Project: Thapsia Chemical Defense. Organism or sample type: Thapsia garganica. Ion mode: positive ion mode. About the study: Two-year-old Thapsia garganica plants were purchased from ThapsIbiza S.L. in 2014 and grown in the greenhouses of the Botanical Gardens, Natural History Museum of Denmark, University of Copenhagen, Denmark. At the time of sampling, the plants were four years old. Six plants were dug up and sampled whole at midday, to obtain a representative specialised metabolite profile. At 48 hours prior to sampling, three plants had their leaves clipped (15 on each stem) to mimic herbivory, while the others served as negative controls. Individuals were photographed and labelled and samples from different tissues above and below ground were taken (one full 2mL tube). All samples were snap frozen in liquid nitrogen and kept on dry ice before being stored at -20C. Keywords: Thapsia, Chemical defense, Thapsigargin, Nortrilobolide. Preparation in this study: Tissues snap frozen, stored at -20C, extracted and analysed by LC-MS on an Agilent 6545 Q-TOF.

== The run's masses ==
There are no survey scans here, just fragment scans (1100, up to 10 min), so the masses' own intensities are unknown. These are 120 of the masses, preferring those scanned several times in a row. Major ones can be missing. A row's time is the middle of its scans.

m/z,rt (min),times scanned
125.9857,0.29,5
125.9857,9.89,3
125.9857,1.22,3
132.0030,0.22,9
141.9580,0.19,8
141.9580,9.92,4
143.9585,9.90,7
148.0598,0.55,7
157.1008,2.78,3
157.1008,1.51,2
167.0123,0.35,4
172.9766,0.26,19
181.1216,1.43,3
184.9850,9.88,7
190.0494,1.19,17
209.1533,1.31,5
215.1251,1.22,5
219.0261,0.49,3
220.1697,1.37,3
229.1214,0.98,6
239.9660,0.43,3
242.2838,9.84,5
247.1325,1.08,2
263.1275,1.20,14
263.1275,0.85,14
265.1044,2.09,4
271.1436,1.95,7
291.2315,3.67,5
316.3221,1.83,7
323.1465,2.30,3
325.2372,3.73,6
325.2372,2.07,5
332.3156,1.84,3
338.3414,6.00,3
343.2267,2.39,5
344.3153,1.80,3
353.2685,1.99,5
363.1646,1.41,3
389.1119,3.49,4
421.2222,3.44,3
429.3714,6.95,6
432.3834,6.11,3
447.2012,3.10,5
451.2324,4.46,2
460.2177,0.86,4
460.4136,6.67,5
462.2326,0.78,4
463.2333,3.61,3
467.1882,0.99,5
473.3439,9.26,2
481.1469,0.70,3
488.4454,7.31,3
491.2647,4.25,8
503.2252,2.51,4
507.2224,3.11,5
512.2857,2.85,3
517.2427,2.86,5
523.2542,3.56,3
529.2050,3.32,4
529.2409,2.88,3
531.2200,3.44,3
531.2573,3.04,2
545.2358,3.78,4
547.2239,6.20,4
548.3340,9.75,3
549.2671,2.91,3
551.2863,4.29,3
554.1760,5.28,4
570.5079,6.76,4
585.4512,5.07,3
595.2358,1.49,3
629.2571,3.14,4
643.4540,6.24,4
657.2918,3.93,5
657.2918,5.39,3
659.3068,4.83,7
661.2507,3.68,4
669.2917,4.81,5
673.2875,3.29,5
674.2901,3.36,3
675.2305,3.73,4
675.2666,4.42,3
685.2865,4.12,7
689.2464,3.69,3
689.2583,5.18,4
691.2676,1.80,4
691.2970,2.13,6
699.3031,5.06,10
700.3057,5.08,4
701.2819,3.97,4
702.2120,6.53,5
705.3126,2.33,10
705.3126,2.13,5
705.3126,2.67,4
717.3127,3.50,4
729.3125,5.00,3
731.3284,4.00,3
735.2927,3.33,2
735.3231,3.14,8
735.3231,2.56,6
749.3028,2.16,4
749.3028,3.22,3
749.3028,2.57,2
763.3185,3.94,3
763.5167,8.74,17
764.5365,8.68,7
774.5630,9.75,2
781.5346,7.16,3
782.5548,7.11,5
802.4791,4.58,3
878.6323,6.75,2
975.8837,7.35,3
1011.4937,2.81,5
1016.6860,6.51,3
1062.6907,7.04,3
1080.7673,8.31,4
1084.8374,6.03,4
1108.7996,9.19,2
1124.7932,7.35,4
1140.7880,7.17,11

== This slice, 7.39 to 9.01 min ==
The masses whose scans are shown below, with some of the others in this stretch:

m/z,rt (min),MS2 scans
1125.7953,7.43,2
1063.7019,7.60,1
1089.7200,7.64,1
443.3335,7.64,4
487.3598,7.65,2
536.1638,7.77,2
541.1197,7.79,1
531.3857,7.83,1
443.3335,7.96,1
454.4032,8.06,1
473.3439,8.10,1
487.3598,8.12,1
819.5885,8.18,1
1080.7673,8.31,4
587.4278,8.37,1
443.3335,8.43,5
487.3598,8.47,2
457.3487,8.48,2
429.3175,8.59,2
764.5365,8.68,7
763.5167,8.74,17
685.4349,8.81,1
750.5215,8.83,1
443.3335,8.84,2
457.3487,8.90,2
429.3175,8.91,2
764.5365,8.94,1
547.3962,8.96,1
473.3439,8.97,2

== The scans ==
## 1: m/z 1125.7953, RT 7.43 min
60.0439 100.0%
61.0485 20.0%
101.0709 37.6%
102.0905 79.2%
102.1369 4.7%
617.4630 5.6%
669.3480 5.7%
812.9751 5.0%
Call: Fragments with one fitting formula: 101.0709 C4H9N2O+, 60.0439 C2H6NO+.

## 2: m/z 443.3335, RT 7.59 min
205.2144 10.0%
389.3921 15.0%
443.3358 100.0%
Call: Ion formula probably C23H48NaO6+. This scan alone may not settle the call.

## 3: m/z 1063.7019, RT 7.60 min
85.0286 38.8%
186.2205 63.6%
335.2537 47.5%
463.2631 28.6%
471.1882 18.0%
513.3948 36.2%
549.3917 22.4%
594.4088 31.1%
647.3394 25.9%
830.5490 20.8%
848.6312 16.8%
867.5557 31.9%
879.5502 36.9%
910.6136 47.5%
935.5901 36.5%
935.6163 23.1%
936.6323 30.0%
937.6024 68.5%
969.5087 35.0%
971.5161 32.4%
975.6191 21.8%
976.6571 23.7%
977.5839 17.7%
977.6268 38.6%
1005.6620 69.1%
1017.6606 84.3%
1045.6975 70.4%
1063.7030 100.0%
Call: Losses from the precursor: C2H6O to 1017.6606. Fragments with one fitting formula: 85.0286 C4H5O2+.

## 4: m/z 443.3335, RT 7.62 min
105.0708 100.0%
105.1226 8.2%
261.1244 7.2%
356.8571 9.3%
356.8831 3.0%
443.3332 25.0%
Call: Ion formula probably C23H48NaO6+. This scan alone may not settle the call.

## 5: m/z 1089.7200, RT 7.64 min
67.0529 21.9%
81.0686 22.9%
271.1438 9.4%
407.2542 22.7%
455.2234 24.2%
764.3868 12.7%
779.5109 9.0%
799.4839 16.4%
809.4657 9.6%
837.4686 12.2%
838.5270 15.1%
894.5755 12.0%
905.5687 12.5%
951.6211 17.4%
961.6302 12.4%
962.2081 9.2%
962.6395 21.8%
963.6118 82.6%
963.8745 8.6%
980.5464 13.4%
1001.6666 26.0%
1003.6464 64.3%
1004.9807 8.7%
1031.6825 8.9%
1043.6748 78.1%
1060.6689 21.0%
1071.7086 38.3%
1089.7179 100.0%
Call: Losses from the precursor: H2O to 1071.7086, C2H6O to 1043.6748.

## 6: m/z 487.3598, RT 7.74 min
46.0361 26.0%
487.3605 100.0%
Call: Ion formula probably C25H52NaO7+. This scan alone may not settle the call.

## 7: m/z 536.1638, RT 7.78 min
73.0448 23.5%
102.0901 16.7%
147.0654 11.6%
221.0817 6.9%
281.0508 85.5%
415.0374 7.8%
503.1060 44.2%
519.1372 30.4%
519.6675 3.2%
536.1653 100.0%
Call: Likely siloxane background ion. Estimated probability 0.95.

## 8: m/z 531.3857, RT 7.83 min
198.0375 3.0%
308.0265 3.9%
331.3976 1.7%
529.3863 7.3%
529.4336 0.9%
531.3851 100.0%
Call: Composition C27H56NaO8+; not identified further. This ion alone may not settle the call.

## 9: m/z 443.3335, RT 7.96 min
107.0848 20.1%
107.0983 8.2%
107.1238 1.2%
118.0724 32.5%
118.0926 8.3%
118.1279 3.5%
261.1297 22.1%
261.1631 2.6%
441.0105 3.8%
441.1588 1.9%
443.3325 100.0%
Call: Ion formula probably C23H48NaO6+. This scan alone may not settle the call.

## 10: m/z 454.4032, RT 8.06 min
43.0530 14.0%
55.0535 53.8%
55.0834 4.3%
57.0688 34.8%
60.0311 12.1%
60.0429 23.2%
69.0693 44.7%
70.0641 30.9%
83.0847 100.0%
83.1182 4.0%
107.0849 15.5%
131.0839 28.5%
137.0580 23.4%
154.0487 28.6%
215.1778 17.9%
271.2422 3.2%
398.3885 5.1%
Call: Ion formula probably C31H52NO+. This scan alone may not settle the call. Estimated probability 0.86.
Peak assignments:
215.1778 = C16H23+
107.0849 = C8H11+
83.0847 = C6H11+
70.0641 = C4H8N+
69.0693 = C5H9+
57.0688 = C4H9+
55.0535 = C4H7+
43.0530 = C3H7+

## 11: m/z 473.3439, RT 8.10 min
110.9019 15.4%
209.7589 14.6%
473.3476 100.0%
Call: Ion formula probably C24H50NaO7+. This scan alone may not settle the call.

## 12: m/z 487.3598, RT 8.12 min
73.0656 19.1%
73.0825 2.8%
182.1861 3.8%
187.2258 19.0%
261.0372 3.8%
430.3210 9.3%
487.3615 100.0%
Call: Ion formula probably C25H52NaO7+. This scan alone may not settle the call.

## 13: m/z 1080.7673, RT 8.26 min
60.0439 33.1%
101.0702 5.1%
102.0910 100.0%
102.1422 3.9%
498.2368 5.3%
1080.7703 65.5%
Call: Fragments with one fitting formula: 101.0702 C4H9N2O+, 60.0439 C2H6NO+.

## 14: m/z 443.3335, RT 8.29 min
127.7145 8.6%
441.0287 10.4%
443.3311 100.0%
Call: Ion formula probably C23H48NaO6+. This scan alone may not settle the call.

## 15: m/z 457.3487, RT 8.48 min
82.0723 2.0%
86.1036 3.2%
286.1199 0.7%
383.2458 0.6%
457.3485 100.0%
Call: Ion formula probably C24H50NaO6+. This scan alone may not settle the call.

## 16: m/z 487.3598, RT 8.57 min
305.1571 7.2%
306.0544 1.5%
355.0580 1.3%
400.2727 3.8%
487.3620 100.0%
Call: Ion formula probably C25H52NaO7+. Estimated probability 0.62. Class: Organooxygen compounds.
Peak assignments:
487.3620 = C25H52NaO7+ precursor
305.1571 = C12H26NaO7+
Possible structures for C25H52O7 [M+Na]+ (probability):
43% CCCCCCCCCCCCCOCCOCCOCCOCCOCCOCCO
57% not listed

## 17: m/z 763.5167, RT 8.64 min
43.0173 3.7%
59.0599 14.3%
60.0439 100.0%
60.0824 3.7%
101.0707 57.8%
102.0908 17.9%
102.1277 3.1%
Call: Fragments with one fitting formula: 101.0707 C4H9N2O+, 60.0439 C2H6NO+, 59.0599 C2H7N2+.

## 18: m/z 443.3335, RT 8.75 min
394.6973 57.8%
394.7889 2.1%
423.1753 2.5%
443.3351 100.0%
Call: Ion formula probably C23H48NaO6+. This scan alone may not settle the call.

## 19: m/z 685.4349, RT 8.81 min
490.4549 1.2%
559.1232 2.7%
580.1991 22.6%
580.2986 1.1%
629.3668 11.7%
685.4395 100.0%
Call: Ion formula probably C42H63NaO4P+. This ion alone may not settle the call.

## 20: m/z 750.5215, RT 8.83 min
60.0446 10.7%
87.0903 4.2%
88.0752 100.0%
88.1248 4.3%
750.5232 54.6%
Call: Fragments with one fitting formula: 88.0752 C4H10NO+, 60.0446 C2H6NO+.

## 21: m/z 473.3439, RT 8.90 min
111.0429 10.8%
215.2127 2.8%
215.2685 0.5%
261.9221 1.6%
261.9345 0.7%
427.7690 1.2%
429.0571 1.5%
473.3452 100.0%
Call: [M+Na]+ of C24H50O7; a weak lead is Hexaethylene glycol monododecyl ether, CCCCCCCCCCCCOCCOCCOCCOCCOCCOCCO or something close to it. This scan alone may not settle the call. Estimated probability 0.60.
Peak assignments:
473.3452 = C24H50NaO7+ precursor
111.0429 = C6H7O2+

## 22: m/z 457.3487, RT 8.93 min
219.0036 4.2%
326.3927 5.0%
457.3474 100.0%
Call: Ion formula probably C24H50NaO6+. This scan alone may not settle the call.

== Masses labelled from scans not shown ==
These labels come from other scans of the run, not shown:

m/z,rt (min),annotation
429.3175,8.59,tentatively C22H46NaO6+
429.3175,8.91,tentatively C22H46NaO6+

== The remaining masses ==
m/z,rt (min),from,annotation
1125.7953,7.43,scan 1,unassigned
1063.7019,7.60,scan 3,unassigned
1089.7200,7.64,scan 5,unassigned
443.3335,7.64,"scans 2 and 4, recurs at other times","tentatively C23H48NaO6+ (perhaps background, or a peak's tail)"
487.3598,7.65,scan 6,tentatively C25H52NaO7+
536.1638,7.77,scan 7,probably a siloxane background ion
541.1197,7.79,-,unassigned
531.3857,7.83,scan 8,probably C27H56NaO8+
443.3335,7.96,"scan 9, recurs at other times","tentatively C23H48NaO6+ (perhaps background, or a peak's tail)"
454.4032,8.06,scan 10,tentatively C31H52NO+
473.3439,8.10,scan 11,tentatively C24H50NaO7+
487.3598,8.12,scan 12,tentatively C25H52NaO7+
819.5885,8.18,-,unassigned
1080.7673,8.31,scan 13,unassigned
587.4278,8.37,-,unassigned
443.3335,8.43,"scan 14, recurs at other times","tentatively C23H48NaO6+ (perhaps background, or a peak's tail)"
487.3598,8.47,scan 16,tentatively C25H52NaO7+
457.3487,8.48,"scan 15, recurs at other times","tentatively C24H50NaO6+ (perhaps background, or a peak's tail)"
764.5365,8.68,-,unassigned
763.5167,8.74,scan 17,unassigned
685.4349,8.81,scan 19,tentatively C42H63NaO4P+
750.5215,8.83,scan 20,unassigned
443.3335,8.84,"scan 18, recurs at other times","tentatively C23H48NaO6+ (perhaps background, or a peak's tail)"
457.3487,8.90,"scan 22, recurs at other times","tentatively C24H50NaO6+ (perhaps background, or a peak's tail)"
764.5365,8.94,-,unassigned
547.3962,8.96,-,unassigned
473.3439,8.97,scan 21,"tentatively Hexaethylene glycol monododecyl ether or an isomer, C24H50O7 [M+Na]+, usually a lab contaminant"